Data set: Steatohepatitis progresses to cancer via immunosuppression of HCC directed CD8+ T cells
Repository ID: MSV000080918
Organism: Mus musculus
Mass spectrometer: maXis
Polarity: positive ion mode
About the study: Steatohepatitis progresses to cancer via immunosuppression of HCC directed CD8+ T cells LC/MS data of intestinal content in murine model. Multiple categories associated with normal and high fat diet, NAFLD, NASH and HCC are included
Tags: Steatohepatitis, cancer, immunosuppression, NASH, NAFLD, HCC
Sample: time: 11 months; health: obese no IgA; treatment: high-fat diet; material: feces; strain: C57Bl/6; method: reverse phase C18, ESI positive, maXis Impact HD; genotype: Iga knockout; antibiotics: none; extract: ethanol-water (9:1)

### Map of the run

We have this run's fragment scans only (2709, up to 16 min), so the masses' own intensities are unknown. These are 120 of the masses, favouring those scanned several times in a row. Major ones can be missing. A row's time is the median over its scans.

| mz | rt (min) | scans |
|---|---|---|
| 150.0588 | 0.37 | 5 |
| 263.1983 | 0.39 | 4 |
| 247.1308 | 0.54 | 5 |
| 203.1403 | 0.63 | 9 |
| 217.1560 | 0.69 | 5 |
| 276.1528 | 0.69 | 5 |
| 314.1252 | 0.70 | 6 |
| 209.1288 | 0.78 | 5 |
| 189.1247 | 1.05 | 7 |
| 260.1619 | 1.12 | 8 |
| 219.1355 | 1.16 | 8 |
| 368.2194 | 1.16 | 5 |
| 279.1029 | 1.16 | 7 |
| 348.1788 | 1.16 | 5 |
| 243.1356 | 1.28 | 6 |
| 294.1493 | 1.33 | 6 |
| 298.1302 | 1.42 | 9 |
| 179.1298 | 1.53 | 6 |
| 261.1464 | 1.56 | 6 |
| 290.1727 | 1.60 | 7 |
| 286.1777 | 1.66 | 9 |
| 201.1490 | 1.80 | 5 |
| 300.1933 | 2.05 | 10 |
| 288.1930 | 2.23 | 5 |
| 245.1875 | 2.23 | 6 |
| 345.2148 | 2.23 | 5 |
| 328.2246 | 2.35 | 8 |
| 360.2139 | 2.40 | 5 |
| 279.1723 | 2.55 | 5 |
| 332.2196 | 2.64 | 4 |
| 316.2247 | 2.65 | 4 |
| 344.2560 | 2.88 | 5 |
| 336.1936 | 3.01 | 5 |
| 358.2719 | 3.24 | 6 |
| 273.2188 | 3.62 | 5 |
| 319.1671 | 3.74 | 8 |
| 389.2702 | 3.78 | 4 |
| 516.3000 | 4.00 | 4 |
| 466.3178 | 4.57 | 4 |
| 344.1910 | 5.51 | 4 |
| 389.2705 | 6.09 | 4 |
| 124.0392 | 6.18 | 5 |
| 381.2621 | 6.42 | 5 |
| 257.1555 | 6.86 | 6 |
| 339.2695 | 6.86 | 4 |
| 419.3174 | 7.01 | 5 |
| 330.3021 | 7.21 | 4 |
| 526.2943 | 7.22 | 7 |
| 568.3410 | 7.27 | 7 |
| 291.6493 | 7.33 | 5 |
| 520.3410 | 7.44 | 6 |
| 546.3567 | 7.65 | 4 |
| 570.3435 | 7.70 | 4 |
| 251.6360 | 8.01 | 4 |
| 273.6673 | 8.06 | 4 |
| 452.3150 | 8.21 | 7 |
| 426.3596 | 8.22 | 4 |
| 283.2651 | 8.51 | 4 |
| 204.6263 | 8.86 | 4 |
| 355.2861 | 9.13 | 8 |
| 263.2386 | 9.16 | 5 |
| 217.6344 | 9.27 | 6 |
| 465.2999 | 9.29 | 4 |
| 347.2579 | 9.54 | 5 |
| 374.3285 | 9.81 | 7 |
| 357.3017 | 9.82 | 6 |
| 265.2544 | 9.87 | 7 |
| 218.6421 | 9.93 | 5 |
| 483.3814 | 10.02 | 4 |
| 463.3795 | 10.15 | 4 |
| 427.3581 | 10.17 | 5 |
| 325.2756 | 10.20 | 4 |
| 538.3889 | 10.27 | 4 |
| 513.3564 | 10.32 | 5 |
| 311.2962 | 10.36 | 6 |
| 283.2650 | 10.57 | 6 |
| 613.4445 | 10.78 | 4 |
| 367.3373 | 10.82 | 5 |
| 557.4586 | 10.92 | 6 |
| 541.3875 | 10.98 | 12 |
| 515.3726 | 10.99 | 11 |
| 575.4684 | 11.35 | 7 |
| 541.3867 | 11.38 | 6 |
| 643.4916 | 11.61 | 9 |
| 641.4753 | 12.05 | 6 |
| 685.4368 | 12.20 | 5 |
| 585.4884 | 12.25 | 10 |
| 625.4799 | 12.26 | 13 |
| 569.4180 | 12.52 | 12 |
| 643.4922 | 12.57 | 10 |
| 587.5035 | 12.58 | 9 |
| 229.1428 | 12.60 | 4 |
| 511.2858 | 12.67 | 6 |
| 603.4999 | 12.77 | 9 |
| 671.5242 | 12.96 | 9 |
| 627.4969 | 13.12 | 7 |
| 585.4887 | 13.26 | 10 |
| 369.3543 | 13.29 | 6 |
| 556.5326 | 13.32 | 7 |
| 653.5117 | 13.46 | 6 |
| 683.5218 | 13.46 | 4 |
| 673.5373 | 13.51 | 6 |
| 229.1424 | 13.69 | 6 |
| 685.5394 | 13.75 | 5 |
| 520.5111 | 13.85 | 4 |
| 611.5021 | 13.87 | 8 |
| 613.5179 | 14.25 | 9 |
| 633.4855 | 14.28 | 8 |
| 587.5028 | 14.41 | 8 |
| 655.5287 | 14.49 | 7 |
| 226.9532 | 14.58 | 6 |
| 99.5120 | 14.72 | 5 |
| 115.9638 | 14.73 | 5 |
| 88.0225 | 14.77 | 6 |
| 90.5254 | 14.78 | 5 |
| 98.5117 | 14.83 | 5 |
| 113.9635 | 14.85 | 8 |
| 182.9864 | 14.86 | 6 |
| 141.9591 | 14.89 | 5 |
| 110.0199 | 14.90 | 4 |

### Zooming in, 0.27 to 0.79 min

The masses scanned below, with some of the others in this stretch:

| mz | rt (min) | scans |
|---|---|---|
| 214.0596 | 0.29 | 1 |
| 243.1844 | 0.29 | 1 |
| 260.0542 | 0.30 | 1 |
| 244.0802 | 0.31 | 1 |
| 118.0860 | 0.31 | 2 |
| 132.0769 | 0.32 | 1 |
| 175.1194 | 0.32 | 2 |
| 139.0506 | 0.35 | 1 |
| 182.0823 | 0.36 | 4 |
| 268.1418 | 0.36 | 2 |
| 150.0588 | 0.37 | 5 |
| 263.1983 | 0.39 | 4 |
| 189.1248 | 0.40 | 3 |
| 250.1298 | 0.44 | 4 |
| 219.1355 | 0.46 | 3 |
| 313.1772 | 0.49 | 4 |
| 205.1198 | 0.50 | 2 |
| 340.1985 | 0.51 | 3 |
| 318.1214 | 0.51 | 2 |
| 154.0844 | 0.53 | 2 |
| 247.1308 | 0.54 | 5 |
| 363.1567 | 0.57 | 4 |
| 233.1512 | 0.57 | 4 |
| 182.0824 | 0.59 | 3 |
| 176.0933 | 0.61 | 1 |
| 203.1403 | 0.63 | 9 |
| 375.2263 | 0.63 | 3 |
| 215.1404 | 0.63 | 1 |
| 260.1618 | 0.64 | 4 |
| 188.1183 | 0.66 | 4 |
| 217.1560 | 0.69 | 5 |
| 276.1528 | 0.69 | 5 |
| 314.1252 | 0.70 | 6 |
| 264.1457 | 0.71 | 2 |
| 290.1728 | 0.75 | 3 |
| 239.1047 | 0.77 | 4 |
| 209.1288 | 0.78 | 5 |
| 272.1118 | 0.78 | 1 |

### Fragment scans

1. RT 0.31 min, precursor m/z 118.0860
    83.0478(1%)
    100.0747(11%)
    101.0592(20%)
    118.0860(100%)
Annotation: Ion formula C5H12NO2+; adduct and structure open. This scan alone may not settle the call. Confidence 0.94.
Peaks:
- 118.0860 C5H12NO2+ (precursor)
- 101.0592 C5H9O2+ (NH3 lost)
- 100.0747 C5H10NO+ (H2O lost)

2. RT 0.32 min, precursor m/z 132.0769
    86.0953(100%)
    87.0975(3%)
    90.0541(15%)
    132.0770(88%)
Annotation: Ion formula C4H10N3O2+; adduct and structure open.

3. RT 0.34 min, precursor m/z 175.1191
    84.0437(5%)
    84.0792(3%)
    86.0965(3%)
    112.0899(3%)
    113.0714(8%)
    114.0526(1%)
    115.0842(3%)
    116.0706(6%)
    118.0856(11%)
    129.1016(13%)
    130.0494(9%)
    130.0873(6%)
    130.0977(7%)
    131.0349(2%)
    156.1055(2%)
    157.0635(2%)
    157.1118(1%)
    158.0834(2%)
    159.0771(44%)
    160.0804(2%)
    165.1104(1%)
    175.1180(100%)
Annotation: Ion formula C6H15N4O2+; adduct and structure open. This scan alone may not settle the call.

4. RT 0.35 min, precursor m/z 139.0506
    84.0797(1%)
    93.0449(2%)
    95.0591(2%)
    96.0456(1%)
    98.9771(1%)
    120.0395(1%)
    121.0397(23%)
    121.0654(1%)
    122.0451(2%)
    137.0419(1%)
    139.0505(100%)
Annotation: [M+H]+ of C6H6N2O2, probably Urocanic acid, O=C(O)C=Cc1cnc[nH]1. Confidence 0.89. Class: Azoles.
Peaks:
- 139.0505 C6H7N2O2+ (precursor)
- 121.0397 C6H5N2O+ (H2O lost)
- 93.0449 C5H5N2+ (CH2O2 lost)
Ranked candidates for C6H6N2O2 [M+H]+:
- Urocanic acid, O=C(O)C=Cc1cnc[nH]1, p=89%
- 2-(1H-pyrimidin-6-ylidene)acetic acid, O=C(O)C=C1C=CN=CN1, p=4%
- something else, p=7%

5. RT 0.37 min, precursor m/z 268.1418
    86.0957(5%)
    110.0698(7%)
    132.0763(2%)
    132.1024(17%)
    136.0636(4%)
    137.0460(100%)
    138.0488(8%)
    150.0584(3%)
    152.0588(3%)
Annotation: Tentative composition C10H22NO7+. Another ion of the same compound would help confirm this.

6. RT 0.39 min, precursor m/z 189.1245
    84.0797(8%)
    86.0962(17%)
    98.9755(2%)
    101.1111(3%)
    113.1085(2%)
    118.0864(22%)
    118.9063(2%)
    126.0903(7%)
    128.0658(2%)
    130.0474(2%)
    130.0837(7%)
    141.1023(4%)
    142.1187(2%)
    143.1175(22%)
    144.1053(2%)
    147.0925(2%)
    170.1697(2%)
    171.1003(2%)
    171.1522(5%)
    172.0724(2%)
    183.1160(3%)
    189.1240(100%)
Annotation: C8H17N2O3+; most likely C8H16N2O3 as [M+H]+. No structure assigned. Confidence 0.82. Class: Carboxylic acids and derivatives.
Peaks:
- 189.1240 C8H17N2O3+ (precursor)
- 143.1175 C7H15N2O+ (CH2O2 lost)
- 141.1023 C7H13N2O+ (CH4O2 lost)
- 126.0903 C7H12NO+ (CH5NO2 lost)
- 118.0864 C5H12NO2+ (C3H5NO lost)
- 113.1085 C6H13N2+ (C2H4O3 lost)
- 86.0962 C5H12N+
- 84.0797 C5H10N+

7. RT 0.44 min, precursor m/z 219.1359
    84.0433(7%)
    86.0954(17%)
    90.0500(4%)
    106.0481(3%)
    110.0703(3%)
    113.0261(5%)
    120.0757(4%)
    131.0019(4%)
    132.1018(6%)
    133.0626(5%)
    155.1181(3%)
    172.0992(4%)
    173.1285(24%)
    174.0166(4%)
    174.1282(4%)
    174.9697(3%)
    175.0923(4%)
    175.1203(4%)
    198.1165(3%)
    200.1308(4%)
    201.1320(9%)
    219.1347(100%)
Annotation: Tentatively Serylleucine, CC(C)CC(NC(=O)C(N)CO)C(=O)O or a related isomer (C9H18N2O4, [M+H]+).

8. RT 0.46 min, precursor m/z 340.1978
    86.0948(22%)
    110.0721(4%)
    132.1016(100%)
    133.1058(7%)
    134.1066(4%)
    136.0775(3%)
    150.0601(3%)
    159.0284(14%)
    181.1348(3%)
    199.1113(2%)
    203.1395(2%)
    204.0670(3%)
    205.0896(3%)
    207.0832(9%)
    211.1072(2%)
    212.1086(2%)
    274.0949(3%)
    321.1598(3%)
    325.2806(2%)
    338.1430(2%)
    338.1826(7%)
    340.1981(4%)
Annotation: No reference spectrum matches. Ranked ion formulas (unconfirmed): C14H30NO8+, score 0.15.

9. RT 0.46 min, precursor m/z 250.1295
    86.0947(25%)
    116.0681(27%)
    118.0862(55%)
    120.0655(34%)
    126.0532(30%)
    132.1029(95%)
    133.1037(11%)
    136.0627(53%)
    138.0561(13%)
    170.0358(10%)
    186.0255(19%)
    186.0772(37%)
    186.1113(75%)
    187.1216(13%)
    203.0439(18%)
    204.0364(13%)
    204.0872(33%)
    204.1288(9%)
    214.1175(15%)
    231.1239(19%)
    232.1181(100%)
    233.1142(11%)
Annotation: C10H20NO6+; most likely C10H19NO6 as [M+H]+. No structure assigned. Confidence 0.86.
Peaks:
- 232.1181 C10H18NO5+ (H2O lost)
- 204.0872 C8H14NO5+ (C2H6O lost)
- 186.1113 C9H16NO3+ (CH2O2 + H2O lost)
- 186.0772 C8H12NO4+
- 138.0561 C7H8NO2+
- 132.1029 C6H14NO2+
- 120.0655 C4H10NO3+
- 118.0862 C5H12NO2+

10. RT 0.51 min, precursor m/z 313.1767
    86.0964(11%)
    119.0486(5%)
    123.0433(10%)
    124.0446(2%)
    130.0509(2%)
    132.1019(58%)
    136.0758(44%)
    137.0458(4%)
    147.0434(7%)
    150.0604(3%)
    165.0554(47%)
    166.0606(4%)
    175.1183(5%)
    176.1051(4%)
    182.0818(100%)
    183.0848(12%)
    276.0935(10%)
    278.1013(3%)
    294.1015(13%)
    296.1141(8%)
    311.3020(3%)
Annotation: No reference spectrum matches. Ranked ion formulas (unconfirmed): C15H25N2O5+, score 0.51. If right, neutral C15H24N2O5, [M+H]+. If C15H25N2O5+: fragment formulas: 182.0818 C9H12NO3+, 165.0554 C9H9O3+, 147.0434 C9H7O2+, 136.0758 C8H10NO+, 132.1019 C6H14NO2+, 123.0433 C7H7O2+, 119.0486 C8H7O+, 86.0964 C5H12N+.

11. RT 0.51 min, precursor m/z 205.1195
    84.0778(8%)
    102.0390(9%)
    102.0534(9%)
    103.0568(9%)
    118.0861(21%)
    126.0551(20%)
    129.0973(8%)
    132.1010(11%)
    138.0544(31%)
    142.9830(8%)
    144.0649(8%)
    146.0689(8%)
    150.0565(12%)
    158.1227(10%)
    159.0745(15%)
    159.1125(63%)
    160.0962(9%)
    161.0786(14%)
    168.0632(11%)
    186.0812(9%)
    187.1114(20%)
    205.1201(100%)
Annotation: C8H17N2O4+; most likely C8H16N2O4 as [M+H]+. No structure assigned. Confidence 0.79. Class: Carboxylic acids and derivatives.
Peaks:
- 205.1201 C8H17N2O4+ (precursor)
- 160.0962 C7H14NO3+ (CH3NO lost)
- 159.1125 C7H15N2O2+ (CH2O2 lost)
- 144.0649 C6H10NO3+ (C2H7NO lost)
- 138.0544 C7H8NO2+
- 132.1010 C6H14NO2+ (C2H3NO2 lost)
- 126.0551 C6H8NO2+
- 118.0861 C5H12NO2+ (C3H5NO2 lost)
Ranked candidates for C8H16N2O4 [M+H]+:
- CC(C)C(NC(CO)C(N)=O)C(=O)O, p=22%
- CC(C)C(NCC(O)C(N)=O)C(=O)O, p=5%
- something else, p=73%

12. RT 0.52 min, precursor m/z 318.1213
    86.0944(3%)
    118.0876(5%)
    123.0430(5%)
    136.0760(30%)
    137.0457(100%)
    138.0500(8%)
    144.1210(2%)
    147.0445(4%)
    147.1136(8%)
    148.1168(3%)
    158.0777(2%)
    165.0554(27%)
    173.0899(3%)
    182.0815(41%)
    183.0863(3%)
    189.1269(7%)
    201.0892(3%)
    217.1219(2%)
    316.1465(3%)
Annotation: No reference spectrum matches. Formula: undetermined.

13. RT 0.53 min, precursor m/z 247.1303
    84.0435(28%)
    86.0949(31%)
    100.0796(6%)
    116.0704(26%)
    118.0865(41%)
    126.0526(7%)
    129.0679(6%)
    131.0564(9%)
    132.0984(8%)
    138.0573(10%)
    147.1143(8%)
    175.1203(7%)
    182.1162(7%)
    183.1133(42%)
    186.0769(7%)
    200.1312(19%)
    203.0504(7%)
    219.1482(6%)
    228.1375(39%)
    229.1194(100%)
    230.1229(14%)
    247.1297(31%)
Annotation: C10H19N2O5+; most likely C10H18N2O5 as [M+H]+. No structure assigned. Confidence 0.82. Class: Carboxylic acids and derivatives.
Peaks:
- 247.1297 C10H19N2O5+ (precursor)
- 229.1194 C10H17N2O4+ (H2O lost)
- 186.0769 C8H12NO4+ (C2H7NO lost)
- 183.1133 C9H15N2O2+ (CH2O2 + H2O lost)
- 118.0865 C5H12NO2+
- 116.0704 C5H10NO2+
- 84.0435 C4H6NO+
Ranked candidates for C10H18N2O5 [M+H]+:
- Asp-Ile, CCC(C)C(NC(=O)C(N)CC(=O)O)C(=O)O, p=20%
- something else, p=80%

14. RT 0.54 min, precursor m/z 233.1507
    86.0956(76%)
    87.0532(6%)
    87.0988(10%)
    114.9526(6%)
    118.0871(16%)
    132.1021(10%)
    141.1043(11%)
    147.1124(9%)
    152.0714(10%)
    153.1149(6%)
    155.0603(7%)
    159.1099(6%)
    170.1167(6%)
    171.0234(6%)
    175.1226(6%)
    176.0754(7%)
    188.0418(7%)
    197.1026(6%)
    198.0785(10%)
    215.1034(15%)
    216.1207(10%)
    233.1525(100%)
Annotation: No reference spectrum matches. Ranked ion formulas (unconfirmed): C10H21N2O4+, score 0.67. If C10H21N2O4+: fragment formulas: 170.1167 C9H16NO2+, 152.0714 C8H10NO2+, 147.1124 C6H15N2O2+, 132.1021 C6H14NO2+, 118.0871 C5H12NO2+, 86.0956 C5H12N+.

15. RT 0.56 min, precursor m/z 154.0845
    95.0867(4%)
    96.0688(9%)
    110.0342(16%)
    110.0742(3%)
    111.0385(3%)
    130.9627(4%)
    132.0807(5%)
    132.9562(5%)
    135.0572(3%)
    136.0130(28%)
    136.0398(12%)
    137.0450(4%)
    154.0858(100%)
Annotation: Tentative composition C6H13NNaO2+. This scan alone may not settle the call.

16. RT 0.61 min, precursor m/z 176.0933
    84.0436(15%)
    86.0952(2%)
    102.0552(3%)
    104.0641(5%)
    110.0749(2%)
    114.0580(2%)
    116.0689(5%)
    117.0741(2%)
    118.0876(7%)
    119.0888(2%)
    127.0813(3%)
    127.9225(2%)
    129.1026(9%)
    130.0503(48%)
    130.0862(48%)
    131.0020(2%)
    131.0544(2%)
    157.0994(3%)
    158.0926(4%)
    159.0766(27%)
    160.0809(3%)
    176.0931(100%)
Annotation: [M+H]+ of C7H13NO4; best candidate, uncertain: Poly(gamma-ethyl L-glutamate), CCOC(=O)CCC(N)C(=O)O. Confidence 0.63. Class: Carboxylic acids and derivatives. This scan alone may not settle the call.
Peaks:
- 176.0931 C7H14NO4+ (precursor)
- 130.0862 C6H12NO2+ (CH2O2 lost)
- 130.0503 C5H8NO3+ (C2H6O lost)
- 102.0552 C4H8NO2+ (C3H6O2 lost)
- 84.0436 C4H6NO+ (C3H8O3 lost)
Ranked candidates for C7H13NO4 [M+H]+:
- Poly(gamma-ethyl L-glutamate), CCOC(=O)CCC(N)C(=O)O, p=63%
- something else, p=37%

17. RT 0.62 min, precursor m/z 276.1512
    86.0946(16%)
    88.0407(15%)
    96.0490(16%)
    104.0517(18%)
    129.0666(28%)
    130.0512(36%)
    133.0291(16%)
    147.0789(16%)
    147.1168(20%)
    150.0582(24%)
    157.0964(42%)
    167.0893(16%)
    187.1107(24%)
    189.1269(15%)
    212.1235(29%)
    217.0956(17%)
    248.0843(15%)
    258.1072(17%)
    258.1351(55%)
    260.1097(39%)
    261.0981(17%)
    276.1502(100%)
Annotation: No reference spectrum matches. Formula: undetermined. By mass alone: 147.1168 C11H15+.

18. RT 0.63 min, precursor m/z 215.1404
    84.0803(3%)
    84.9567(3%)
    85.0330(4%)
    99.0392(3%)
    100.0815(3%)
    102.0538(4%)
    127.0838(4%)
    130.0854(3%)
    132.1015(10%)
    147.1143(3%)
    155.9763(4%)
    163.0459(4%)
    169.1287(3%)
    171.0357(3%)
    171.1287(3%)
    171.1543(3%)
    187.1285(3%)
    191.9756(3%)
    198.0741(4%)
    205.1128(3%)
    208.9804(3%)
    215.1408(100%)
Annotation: Ion formula C10H19N2O3+; adduct and structure open. This scan alone may not settle the call.

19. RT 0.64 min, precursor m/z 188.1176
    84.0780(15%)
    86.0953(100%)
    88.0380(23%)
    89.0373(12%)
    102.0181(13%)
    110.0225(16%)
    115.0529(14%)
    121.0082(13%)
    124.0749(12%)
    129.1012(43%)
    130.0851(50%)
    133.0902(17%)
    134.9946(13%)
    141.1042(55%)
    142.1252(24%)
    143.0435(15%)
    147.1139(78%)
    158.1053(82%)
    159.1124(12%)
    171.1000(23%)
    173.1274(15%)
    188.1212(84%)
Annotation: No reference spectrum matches. Formula: undetermined. Losses from the precursor: CH2O to 158.1053. By mass alone: 86.0953 C5H12N+. Possible markers: 86.0953 (leucine or isoleucine immonium).

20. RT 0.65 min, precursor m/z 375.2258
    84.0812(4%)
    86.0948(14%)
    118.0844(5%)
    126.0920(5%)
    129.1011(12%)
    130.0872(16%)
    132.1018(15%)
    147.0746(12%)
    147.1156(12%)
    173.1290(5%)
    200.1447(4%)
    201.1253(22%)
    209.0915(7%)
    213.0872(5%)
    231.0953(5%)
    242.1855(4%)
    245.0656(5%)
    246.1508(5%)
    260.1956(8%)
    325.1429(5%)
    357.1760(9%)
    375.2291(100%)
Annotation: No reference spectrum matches. Ranked ion formulas (unconfirmed): C16H31N4O6+, score 0.40. By mass alone: 130.0872 C6H12NO2+, 126.0920 C7H12NO+, 84.0812 C5H10N+. Possible markers: 84.0812 (lysine or pipecolate immonium).

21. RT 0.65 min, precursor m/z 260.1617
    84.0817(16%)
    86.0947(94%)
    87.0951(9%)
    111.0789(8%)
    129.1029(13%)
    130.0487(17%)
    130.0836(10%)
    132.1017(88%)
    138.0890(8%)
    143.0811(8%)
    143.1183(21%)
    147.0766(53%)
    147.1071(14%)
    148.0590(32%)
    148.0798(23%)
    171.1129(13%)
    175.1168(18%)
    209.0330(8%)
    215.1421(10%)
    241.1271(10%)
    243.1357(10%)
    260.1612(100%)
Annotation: C11H22N3O4+; most likely C11H21N3O4 as [M+H]+. No structure assigned. Confidence 0.82. Class: Carboxylic acids and derivatives.
Peaks:
- 260.1612 C11H22N3O4+ (precursor)
- 243.1357 C11H19N2O4+ (NH3 lost)
- 171.1129 C8H15N2O2+ (C3H7NO2 lost)
- 147.0766 C5H11N2O3+
- 143.1183 C7H15N2O+
- 143.0811 C6H11N2O2+
- 132.1017 C6H14NO2+
- 130.0487 C5H8NO3+
- 129.1029 C6H13N2O+
- 84.0817 C5H10N+

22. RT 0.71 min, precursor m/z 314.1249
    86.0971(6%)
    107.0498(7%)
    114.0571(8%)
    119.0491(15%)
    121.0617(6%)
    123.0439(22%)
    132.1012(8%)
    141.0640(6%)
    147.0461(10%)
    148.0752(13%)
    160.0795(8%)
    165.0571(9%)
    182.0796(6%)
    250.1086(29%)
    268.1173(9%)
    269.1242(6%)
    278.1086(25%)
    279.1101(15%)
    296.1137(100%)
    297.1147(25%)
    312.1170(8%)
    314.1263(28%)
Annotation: Tentative composition C14H20NO7+. This scan alone may not settle the call. Confidence 0.87.
Peaks:
- 314.1263 C14H20NO7+ (precursor)
- 296.1137 C14H18NO6+ (H2O lost)
- 279.1101 C14H17NO5+•
- 268.1173 C13H18NO5+ (CH2O2 lost)
- 250.1086 C13H16NO4+ (CH2O2 + H2O lost)
- 148.0752 C9H10NO+
- 132.1012 C6H14NO2+
- 123.0439 C7H7O2+
- 119.0491 C8H7O+
- 107.0498 C7H7O+
- 86.0971 C5H12N+

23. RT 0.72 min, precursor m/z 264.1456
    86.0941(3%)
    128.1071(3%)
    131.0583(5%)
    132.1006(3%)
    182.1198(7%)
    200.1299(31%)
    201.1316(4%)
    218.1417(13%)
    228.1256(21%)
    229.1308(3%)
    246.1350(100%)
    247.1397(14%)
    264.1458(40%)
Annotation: Ion formula C11H22NO6+; adduct and structure open. This scan alone may not settle the call. Confidence 0.96.
Peaks:
- 264.1458 C11H22NO6+ (precursor)
- 246.1350 C11H20NO5+ (H2O lost)

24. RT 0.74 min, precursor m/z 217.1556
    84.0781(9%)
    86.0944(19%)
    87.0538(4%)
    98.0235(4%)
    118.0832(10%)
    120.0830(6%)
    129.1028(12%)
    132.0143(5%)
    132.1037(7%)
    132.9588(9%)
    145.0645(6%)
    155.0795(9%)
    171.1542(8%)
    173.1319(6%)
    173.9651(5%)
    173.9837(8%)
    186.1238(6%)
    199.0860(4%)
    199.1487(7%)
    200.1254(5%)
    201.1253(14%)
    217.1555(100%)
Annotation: C10H21N2O3+; most likely C10H20N2O3 as [M+H]+. No structure assigned.

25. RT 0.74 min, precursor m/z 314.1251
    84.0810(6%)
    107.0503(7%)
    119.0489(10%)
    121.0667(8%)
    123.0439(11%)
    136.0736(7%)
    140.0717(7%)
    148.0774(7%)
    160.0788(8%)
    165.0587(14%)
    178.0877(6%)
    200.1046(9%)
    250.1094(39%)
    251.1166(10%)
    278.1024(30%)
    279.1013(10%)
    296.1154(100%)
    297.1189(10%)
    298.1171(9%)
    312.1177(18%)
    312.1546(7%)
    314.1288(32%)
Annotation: C14H20NO7+; most likely C14H19NO7 as [M+H]+. No structure assigned.

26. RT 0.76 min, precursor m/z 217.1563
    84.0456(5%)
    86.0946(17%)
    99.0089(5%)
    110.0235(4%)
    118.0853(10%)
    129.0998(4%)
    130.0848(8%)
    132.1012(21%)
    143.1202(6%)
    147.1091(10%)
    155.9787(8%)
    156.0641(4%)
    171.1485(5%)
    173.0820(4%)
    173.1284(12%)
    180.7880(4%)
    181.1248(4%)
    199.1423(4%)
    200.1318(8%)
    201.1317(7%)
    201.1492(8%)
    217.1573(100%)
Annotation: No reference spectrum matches. Formula: undetermined. By mass alone: 84.0456 C4H6NO+. Possible markers: 84.0456 (glutamate or glutamine fragment).

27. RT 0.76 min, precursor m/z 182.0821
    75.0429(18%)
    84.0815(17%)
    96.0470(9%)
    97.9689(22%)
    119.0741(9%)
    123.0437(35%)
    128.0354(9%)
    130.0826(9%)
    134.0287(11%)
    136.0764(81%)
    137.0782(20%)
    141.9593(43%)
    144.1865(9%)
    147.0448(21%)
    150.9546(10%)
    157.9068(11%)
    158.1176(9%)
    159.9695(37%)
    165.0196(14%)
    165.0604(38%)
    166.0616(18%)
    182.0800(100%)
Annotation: Ion formula C9H12NO3+; adduct and structure open. May be an in-source fragment.

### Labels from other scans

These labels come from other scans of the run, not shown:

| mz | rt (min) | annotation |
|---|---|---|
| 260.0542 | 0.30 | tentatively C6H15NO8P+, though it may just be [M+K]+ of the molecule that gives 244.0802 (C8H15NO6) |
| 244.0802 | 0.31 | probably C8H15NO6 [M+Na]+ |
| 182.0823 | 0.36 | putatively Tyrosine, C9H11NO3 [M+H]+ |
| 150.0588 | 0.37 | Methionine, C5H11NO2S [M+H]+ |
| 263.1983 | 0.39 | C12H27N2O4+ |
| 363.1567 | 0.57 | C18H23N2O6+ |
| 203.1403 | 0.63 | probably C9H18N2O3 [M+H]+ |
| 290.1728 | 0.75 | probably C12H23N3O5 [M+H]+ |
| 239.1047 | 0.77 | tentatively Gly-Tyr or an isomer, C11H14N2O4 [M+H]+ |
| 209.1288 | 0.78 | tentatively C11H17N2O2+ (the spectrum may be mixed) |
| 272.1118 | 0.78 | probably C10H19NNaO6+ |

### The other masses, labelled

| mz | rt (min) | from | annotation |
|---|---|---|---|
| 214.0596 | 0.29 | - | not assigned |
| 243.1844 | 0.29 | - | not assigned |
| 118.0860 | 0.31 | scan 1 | probably C5H12NO2+ |
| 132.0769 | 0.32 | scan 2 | probably C4H10N3O2+ |
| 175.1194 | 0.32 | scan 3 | probably C6H15N4O2+ |
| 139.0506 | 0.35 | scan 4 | likely Urocanic acid, C6H6N2O2 [M+H]+ |
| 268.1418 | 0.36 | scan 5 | tentatively C10H22NO7+ |
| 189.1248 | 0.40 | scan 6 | probably C8H16N2O3 [M+H]+ |
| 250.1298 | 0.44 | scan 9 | probably C10H19NO6 [M+H]+ |
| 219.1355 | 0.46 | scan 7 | tentatively Serylleucine or an isomer, C9H18N2O4 [M+H]+ |
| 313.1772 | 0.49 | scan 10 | not assigned |
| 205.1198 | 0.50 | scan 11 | probably C8H16N2O4 [M+H]+ |
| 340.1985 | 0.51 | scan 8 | not assigned |
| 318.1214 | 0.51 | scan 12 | not assigned |
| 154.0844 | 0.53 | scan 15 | tentatively C6H13NNaO2+ |
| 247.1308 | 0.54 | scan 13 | probably C10H18N2O5 [M+H]+ |
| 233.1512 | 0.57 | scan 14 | not assigned |
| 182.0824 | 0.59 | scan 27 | probably C9H12NO3+ |
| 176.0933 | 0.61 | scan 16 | tentatively Poly(gamma-ethyl L-glutamate), C7H13NO4 [M+H]+ |
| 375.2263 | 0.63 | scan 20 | not assigned |
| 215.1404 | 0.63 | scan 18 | probably C10H19N2O3+ |
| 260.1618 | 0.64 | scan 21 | probably C11H21N3O4 [M+H]+ |
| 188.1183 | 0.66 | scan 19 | not assigned |
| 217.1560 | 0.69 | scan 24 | probably C10H20N2O3 [M+H]+ |
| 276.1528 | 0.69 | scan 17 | not assigned |
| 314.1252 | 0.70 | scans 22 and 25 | probably C14H19NO7 [M+H]+ |
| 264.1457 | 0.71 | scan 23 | probably C11H22NO6+ |